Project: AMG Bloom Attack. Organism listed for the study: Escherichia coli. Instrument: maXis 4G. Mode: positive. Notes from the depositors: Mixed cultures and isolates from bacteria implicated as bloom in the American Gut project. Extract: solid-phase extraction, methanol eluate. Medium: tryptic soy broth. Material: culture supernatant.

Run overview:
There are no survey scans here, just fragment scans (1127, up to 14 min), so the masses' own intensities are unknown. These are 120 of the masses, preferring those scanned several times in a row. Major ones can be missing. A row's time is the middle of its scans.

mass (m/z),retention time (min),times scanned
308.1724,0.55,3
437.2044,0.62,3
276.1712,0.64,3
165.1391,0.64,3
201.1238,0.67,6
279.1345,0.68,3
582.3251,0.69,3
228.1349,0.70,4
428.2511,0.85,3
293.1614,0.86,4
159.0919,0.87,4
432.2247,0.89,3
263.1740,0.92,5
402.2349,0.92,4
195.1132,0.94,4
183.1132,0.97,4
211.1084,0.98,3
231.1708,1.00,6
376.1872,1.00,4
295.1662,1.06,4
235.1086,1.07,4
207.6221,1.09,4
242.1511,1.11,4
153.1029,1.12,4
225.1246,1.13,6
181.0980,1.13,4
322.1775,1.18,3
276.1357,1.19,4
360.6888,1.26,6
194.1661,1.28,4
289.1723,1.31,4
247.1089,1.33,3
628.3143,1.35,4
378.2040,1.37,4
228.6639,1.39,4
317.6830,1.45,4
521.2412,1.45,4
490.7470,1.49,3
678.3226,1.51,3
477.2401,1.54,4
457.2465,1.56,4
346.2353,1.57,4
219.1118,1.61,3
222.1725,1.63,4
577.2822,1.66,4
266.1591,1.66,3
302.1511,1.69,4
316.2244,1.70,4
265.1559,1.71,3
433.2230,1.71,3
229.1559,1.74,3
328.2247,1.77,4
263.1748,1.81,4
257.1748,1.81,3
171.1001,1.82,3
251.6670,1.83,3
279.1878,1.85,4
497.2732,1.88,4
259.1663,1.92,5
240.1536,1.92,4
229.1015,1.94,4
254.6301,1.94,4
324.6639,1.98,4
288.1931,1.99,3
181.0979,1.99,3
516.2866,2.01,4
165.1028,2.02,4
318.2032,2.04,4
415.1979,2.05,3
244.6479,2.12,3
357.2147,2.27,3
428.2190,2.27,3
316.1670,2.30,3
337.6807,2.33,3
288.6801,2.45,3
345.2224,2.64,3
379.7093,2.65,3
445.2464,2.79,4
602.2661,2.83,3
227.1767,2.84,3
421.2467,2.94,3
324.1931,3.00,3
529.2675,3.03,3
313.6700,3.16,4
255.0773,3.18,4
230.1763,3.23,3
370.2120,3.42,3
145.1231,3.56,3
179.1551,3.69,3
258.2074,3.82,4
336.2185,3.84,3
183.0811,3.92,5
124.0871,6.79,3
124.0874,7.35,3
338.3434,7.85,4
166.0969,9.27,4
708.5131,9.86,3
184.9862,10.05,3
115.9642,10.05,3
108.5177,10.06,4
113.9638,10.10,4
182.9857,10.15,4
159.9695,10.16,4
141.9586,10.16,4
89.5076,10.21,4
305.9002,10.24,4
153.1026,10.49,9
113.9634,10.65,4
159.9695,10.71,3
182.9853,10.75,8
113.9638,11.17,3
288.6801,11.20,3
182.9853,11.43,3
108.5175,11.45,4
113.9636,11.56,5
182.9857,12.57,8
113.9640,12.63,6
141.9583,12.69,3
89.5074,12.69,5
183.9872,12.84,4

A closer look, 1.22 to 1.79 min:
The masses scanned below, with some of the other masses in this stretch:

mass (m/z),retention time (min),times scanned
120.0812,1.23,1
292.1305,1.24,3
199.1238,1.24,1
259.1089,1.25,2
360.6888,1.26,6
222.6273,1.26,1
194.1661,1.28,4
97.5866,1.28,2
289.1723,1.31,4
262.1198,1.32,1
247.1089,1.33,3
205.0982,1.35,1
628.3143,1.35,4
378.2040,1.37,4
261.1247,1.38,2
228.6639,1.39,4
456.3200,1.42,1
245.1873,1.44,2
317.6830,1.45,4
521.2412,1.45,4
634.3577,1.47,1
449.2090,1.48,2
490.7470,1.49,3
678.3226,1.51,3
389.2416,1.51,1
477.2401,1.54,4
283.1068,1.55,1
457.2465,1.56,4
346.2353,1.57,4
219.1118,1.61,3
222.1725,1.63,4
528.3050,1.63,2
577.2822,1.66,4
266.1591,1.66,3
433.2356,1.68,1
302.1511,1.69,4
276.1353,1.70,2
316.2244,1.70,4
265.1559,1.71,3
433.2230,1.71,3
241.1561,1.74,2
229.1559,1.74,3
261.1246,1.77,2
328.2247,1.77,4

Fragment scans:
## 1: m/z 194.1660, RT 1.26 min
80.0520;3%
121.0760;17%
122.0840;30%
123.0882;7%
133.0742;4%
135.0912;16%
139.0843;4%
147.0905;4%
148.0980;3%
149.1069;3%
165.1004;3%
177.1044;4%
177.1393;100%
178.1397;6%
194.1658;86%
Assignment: Ion C11H20N3+, likely [M+H]+ of C11H19N3; structure open. Confidence 0.88. Likely class: Diazines.
Peak formulas, by exact mass:
  194.1658 precursor
  177.1393 C11H17N2+
  135.0912 C8H11N2+
  121.0760 C7H9N2+

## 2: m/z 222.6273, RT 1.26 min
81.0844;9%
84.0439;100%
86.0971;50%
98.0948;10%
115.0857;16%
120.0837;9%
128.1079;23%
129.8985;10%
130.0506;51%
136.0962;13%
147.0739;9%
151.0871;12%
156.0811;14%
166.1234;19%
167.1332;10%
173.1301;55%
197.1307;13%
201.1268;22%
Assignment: Not annotated.

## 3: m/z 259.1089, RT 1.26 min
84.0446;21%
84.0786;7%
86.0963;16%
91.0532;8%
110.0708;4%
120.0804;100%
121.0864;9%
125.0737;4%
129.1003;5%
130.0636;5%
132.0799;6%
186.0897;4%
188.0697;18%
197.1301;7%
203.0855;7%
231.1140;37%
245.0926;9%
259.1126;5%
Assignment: Best ion formula, uncertain: C14H15N2O3+. Confidence 0.64.
Peak formulas, by exact mass:
  245.0926 C13H13N2O3+
  231.1140 C13H15N2O2+
  188.0697 C11H10NO2+
  186.0897 C12H12NO+
  132.0799 C9H10N+
  130.0636 C9H8N+
  120.0804 C8H10N+
  91.0532 C7H7+
  84.0446 C4H6NO+

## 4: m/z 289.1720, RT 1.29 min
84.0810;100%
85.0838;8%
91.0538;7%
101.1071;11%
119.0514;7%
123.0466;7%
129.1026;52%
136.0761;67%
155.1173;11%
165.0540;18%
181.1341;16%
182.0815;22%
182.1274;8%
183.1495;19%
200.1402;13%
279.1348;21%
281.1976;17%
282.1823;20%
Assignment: Small ions: 101.1071 C5H13N2+, 84.0810 C5H10N+.

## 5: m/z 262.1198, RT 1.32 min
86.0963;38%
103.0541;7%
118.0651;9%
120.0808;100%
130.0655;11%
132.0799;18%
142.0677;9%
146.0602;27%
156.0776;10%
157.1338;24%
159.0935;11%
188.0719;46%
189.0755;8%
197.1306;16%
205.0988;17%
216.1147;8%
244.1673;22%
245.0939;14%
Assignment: [M+H]+ of C13H15N3O3; probably Glycyl-tryptophan, NCC(=O)NC(Cc1c[nH]c2ccccc12)C(=O)O or a near isomer. Confidence 0.71.
Peak formulas, by exact mass:
  245.0939 C13H13N2O3+
  216.1147 C12H14N3O+
  205.0988 C11H13N2O2+
  188.0719 C11H10NO2+
  156.0776 C6H10N3O2+
  146.0602 C9H8NO+
  132.0799 C9H10N+
  130.0655 C9H8N+
  120.0808 C8H10N+
  118.0651 C8H8N+
  103.0541 C8H7+
  86.0963 C5H12N+

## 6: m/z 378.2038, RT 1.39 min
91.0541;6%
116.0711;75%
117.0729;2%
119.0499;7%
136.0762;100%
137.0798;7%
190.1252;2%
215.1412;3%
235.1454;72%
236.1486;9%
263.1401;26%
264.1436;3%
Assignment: Ion C19H28N3O5+, likely [M+H]+ of C19H27N3O5; structure open. Confidence 0.97.
Candidates for C19H27N3O5 [M+H]+, with the chance of each:
  Val-Tyr-Pro, CC(C)C(N)C(=O)NC(Cc1ccc(O)cc1)C(=O)N1CCCC1C(=O)O: 0.27
  Tyr-Val-Pro, CC(C)C(NC(=O)C(N)Cc1ccc(O)cc1)C(=O)N1CCCC1C(=O)O: 0.20
  other: 0.53
Peak formulas, by exact mass:
  263.1401 C14H19N2O3+
  235.1454 C13H19N2O2+
  136.0762 C8H10NO+
  119.0499 C8H7O+
  116.0711 C5H10NO2+
  91.0541 C7H7+

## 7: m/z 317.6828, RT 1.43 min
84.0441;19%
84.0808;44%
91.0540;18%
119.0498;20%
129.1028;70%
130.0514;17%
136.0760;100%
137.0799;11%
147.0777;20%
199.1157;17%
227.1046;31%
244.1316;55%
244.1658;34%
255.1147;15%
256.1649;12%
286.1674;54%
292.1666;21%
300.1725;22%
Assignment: Small ions: 84.0808 C5H10N+.

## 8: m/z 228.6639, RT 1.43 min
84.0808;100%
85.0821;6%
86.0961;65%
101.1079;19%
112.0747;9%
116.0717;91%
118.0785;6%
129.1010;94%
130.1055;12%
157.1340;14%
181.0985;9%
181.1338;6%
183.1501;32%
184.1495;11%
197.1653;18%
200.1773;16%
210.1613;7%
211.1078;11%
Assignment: No annotation.

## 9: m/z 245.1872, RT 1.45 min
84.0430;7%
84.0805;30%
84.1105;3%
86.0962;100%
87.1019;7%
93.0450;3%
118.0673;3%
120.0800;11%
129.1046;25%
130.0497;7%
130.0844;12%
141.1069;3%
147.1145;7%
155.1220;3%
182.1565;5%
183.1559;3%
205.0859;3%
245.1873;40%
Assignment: [M+H]+ of C12H24N2O3; a weak lead is Leucylleucine, CC(C)CC(N)C(=O)NC(CC(C)C)C(=O)O or something close to it. Confidence 0.65.
Candidates for C12H24N2O3 [M+H]+, with the chance of each:
  Leucylleucine, CC(C)CC(N)C(=O)NC(CC(C)C)C(=O)O: 0.11
  Isoleucylisoleucine, CCC(C)C(N)C(=O)NC(C(=O)O)C(C)CC: 0.06
  H-Leu-Ile-OH, CCC(C)C(NC(=O)C(N)CC(C)C)C(=O)O: 0.06
  H-Ile-Leu-OH, CCC(C)C(N)C(=O)NC(CC(C)C)C(=O)O: 0.03
  other: 0.74
Peak formulas, by exact mass:
  245.1873 precursor
  147.1145 C6H15N2O2+
  130.0497 C5H8NO3+
  120.0800 C8H10N+
  86.0962 C5H12N+
  84.0805 C5H10N+
  84.0430 C4H6NO+

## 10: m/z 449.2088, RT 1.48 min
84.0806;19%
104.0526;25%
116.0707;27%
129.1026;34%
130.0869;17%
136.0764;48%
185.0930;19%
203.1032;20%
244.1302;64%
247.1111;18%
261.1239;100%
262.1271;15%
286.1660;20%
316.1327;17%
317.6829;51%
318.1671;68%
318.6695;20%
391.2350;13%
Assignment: Best ion formula, uncertain: C18H33N4O7S+. This scan alone may not settle the call. Confidence 0.71.
Candidates for C18H32N4O7S [M+H]+, with the chance of each:
  CSCCC(NC(=O)C(NC(=O)C(N)C(C)O)C(C)O)C(=O)N1CCCC1C(=O)O: 0.24
  other: 0.76
Peak formulas, by exact mass:
  318.1671 C13H24N3O6+
  286.1660 C14H24NO5+
  247.1111 C10H19N2O3S+
  244.1302 C10H18N3O4+
  203.1032 C8H15N2O4+
  185.0930 C8H13N2O3+
  136.0764 C8H10NO+
  130.0869 C6H12NO2+
  129.1026 C6H13N2O+
  116.0707 C5H10NO2+
  104.0526 C4H10NS+
  84.0806 C5H10N+

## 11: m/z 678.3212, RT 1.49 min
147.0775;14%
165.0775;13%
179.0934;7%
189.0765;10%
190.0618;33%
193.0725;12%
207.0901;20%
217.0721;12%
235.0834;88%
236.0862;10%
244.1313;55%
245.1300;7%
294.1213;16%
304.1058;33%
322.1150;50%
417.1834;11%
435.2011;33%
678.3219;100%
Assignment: Best ion formula, uncertain: C29H44N9O10+. This scan alone may not settle the call. Confidence 0.82.
Peak formulas, by exact mass:
  678.3219 precursor
  207.0901 C14H11N2+
  190.0618 C9H8N3O2+
  147.0775 C5H11N2O3+

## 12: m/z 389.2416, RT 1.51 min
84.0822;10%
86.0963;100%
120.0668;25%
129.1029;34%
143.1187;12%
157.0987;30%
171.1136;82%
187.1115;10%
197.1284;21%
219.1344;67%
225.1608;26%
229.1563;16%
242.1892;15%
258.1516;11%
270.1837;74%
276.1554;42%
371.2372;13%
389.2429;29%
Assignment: Best ion formula, uncertain: C17H33N4O6+. Confidence 0.57.
Candidates for C17H32N4O6 [M+H]+, with the chance of each:
  CC(C)CC(N)C(=O)NCC(=O)NC(C(=O)NC(C(=O)O)C(C)O)C(C)C (in silico): 0.06
  CC(N)C(=O)NC(C(=O)NC(C(=O)NC(C(=O)O)C(C)O)C(C)C)C(C)C: 0.04
  CCC(C)C(N)C(=O)NCC(=O)NC(C(=O)NC(C(=O)O)C(C)O)C(C)C (in silico): 0.03
  other: 0.87
Peak formulas, by exact mass:
  389.2429 precursor
  276.1554 C11H22N3O5+
  258.1516 C16H20NO2+
  229.1563 C11H21N2O3+
  225.1608 C12H21N2O2+
  219.1344 C9H19N2O4+
  197.1284 C10H17N2O2+
  187.1115 C13H15O+
  171.1136 C8H15N2O2+
  157.0987 C7H13N2O2+
  143.1187 C7H15N2O+
  129.1029 C6H13N2O+
  120.0668 C4H10NO3+
  86.0963 C5H12N+
  84.0822 C5H10N+

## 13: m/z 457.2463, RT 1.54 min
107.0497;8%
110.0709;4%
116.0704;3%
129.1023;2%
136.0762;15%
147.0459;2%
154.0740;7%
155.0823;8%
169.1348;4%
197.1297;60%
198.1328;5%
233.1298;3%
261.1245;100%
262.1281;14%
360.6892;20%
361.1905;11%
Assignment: [M+H]+ of C24H32N4O5; a weak lead is Mabetailiamide, CC(C)C1NC(=O)C2CCCN2C(=O)C(Cc2ccc(O)cc2)NC(=O)C2CCCN2C1=O or something close to it. Confidence 0.55.
Peak formulas, by exact mass:
  261.1245 C14H17N2O3+
  197.1297 C10H17N2O2+
  169.1348 C9H17N2O+
  155.0823 C7H11N2O2+
  136.0762 C8H10NO+
  107.0497 C7H7O+

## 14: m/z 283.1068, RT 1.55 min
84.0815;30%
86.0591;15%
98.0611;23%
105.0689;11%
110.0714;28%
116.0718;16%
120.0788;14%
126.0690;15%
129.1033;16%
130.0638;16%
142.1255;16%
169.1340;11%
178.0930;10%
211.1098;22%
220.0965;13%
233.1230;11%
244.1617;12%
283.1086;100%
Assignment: [M+Na]+ of C14H16N2O3; probably cyclo(tyrosyl-prolyl), O=C1NC(Cc2ccc(O)cc2)C(=O)N2CCCC12 or a near isomer. Another ion of the same compound would help confirm this. Confidence 0.74.
Peak formulas, by exact mass:
  283.1086 precursor
  129.1033 C6H13N2O+
  120.0788 C6H11NNa+
  116.0718 C5H10NO2+
  98.0611 C5H8NO+
  86.0591 C4H8NO+
  84.0815 C5H10N+

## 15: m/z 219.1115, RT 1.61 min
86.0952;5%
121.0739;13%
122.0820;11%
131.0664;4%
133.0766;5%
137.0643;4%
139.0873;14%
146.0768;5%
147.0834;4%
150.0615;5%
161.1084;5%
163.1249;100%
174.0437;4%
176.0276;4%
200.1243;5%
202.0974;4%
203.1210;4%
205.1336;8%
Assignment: Best ion formula, uncertain: C12H15N2O2+. This scan alone may not settle the call. Much of the strong signal is not assigned to this ion.

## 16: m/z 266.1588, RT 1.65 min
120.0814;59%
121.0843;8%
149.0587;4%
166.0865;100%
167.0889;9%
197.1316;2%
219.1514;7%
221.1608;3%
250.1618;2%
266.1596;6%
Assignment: Best ion formula, uncertain: C14H21N2O3+. What was isolated is the M+1 isotope of that ion. Confidence 0.57.

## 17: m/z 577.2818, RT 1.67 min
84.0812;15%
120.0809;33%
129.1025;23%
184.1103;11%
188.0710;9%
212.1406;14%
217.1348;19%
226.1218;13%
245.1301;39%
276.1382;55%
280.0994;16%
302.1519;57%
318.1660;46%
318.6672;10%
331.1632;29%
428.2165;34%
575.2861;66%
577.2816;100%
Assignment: Small ions: 84.0812 C5H10N+.

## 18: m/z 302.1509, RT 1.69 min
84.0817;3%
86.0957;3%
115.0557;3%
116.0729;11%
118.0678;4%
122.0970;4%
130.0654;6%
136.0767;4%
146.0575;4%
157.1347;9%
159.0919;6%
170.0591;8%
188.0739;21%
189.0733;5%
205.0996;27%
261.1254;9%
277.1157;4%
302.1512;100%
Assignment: Composition C16H20N3O3+; not identified further.

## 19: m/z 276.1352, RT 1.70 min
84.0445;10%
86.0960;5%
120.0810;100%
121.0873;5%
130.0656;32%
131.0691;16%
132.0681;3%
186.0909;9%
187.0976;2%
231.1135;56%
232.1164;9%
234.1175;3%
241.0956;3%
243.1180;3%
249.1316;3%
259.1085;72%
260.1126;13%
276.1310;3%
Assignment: [M+H]+ of C14H17N3O3; probably Cyclo(S-Phe-S-Gln), NC(=O)CCC1NC(=O)C(Cc2ccccc2)NC1=O or a near isomer. Confidence 0.73.
Peak formulas, by exact mass:
  259.1085 C14H15N2O3+
  231.1135 C13H15N2O2+
  186.0909 C12H12NO+
  130.0656 C9H8N+
  120.0810 C8H10N+
  86.0960 C5H12N+
  84.0445 C4H6NO+

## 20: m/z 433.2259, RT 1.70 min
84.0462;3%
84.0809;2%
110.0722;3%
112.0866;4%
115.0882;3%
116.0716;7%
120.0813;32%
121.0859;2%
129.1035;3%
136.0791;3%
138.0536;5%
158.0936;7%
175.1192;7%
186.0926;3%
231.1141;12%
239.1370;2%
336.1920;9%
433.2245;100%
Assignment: Small ions: 120.0813 C8H10N+, 116.0716 C5H10NO2+, 115.0882 C5H11N2O+, 84.0809 C5H10N+. Formula candidates: C22H33N4O3S+, score 0.26; C25H29N4O3+, score 0.14; C18H33N4O8+, score 0.08.

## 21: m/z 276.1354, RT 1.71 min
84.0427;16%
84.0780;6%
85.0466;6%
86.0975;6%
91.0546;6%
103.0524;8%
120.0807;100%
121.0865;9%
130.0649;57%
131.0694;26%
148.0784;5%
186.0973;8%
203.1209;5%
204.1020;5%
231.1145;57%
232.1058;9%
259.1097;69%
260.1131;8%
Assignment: [M+H]+ of C14H17N3O3; probably Cyclo(S-Phe-S-Gln), NC(=O)CCC1NC(=O)C(Cc2ccccc2)NC1=O or a near isomer. Confidence 0.72.
Peak formulas, by exact mass:
  259.1097 C14H15N2O3+
  232.1058 C12H14N3O2+
  231.1145 C13H15N2O2+
  204.1020 C12H14NO2+
  130.0649 C9H8N+
  120.0807 C8H10N+
  91.0546 C7H7+
  86.0975 C5H12N+

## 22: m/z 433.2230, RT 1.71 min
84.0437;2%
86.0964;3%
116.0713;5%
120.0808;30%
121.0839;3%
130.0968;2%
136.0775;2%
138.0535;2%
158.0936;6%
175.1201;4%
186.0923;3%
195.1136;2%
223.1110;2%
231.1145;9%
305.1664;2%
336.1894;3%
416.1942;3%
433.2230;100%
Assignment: Best ion formula, uncertain: C20H29N6O5+. This scan alone may not settle the call. Confidence 0.68.
Candidates for C20H28N6O5 [M+H]+, with the chance of each:
  PyroGlu-Phe-Arg, NC(N)=NCCCC(NC(=O)C(Cc1ccccc1)NC(=O)C1CCC(=O)N1)C(=O)O: 0.24
  other: 0.76
Peak formulas, by exact mass:
  433.2230 precursor
  416.1942 C20H26N5O5+
  336.1894 C17H26N3O4+
  223.1110 C16H15O+
  195.1136 C10H15N2O2+
  186.0923 C12H12NO+
  175.1201 C6H15N4O2+
  158.0936 C6H12N3O2+
  130.0968 C5H12N3O+
  120.0808 C8H10N+
  116.0713 C5H10NO2+
  86.0964 C5H12N+
  84.0437 C4H6NO+

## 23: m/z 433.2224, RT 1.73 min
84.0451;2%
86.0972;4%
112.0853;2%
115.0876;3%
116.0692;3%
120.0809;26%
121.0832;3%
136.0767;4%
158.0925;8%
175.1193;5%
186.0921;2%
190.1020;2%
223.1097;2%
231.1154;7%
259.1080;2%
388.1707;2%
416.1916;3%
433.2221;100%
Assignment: Best ion formula, uncertain: C20H29N6O5+. This scan alone may not settle the call. Confidence 0.70.
Candidates for C20H28N6O5 [M+H]+, with the chance of each:
  PyroGlu-Phe-Arg, NC(N)=NCCCC(NC(=O)C(Cc1ccccc1)NC(=O)C1CCC(=O)N1)C(=O)O: 0.24
  other: 0.76
Peak formulas, by exact mass:
  433.2221 precursor
  416.1916 C20H26N5O5+
  259.1080 C14H15N2O3+
  186.0921 C12H12NO+
  175.1193 C6H15N4O2+
  158.0925 C6H12N3O2+
  136.0767 C8H10NO+
  120.0809 C8H10N+
  115.0876 C5H11N2O+
  86.0972 C5H12N+
  84.0451 C4H6NO+

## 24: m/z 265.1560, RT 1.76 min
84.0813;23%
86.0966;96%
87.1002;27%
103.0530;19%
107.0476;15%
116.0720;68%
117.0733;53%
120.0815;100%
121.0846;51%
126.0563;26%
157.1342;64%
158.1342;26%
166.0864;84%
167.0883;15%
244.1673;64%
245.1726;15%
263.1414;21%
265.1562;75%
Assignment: Best ion formula, uncertain: C14H21N2O3+. Confidence 0.69.
Candidates for C14H20N2O3 [M+H]+, with the chance of each:
  Phenamide, CC(C)(N)CC(=O)NC(Cc1ccccc1)C(=O)O: 0.04
  Valylphenylalanine, CC(C)C(N)C(=O)NC(Cc1ccccc1)C(=O)O: 0.03
  2-(5-aminopentanoylamino)-3-phenylpropanoic acid, NCCCCC(=O)NC(Cc1ccccc1)C(=O)O: 0.03
  other: 0.90
Peak formulas, by exact mass:
  265.1562 precursor
  166.0864 C9H12NO2+
  157.1342 C8H17N2O+
  126.0563 C6H8NO2+
  121.0846 C5H13O3+
  120.0815 C8H10N+
  116.0720 C5H10NO2+
  107.0476 C7H7O+
  103.0530 C8H7+
  86.0966 C5H12N+
  84.0813 C5H10N+

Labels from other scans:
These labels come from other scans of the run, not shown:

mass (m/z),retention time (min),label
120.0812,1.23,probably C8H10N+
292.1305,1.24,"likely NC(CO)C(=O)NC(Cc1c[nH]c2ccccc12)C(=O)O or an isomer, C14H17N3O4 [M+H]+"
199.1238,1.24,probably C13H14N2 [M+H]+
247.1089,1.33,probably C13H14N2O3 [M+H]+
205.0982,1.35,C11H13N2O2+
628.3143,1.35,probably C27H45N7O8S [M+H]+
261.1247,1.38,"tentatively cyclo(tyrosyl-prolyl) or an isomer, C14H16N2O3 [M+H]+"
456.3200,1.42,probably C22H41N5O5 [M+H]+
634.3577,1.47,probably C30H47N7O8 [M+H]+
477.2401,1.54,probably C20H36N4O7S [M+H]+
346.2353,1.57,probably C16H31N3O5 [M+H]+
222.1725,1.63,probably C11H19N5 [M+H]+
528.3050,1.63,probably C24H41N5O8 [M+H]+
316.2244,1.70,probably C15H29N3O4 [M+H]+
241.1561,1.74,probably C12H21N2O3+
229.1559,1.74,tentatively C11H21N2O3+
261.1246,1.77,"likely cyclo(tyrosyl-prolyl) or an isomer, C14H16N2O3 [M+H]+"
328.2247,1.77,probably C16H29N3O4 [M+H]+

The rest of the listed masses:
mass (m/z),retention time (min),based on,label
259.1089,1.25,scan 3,tentatively C14H15N2O3+
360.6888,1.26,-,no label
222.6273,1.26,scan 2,no label
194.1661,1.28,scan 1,probably C11H19N3 [M+H]+
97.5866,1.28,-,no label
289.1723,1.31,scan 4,no label
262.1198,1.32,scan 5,"likely Glycyl-tryptophan or an isomer, C13H15N3O3 [M+H]+"
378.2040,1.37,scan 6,probably C19H27N3O5 [M+H]+
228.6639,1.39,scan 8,no label
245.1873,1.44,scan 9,"tentatively Leucylleucine or an isomer, C12H24N2O3 [M+H]+"
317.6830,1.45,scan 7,no label
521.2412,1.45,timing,probably [2M+H]+ of the molecule that gives 261.1247 (tentatively cyclo(tyrosyl-prolyl) or an isomer)
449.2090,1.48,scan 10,tentatively C18H33N4O7S+
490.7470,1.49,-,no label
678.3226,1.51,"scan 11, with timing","tentatively C29H44N9O10+, though it may just be [M+2Na-H]+ of the molecule that gives 634.3577 (C30H47N7O8)"
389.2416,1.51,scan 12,tentatively C17H33N4O6+
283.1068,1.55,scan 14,"likely cyclo(tyrosyl-prolyl) or an isomer, C14H16N2O3 [M+Na]+"
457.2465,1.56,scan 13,"tentatively Mabetailiamide or an isomer, C24H32N4O5 [M+H]+"
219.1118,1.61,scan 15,tentatively C12H15N2O2+ (the spectrum may be mixed)
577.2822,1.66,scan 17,no label
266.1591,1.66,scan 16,perhaps an isotope peak of C14H21N2O3+
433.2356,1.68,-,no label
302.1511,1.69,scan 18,probably C16H20N3O3+
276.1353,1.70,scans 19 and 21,"likely Cyclo(S-Phe-S-Gln) or an isomer, C14H17N3O3 [M+H]+"
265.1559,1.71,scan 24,tentatively C14H21N2O3+
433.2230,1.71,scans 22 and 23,tentatively C20H29N6O5+

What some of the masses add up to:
- At 1.38 min, 2 masses probably come from one molecule, tentatively cyclo(tyrosyl-prolyl) or an isomer (C14H16N2O3): 261.1247 [M+H]+ and 521.2412 [2M+H]+.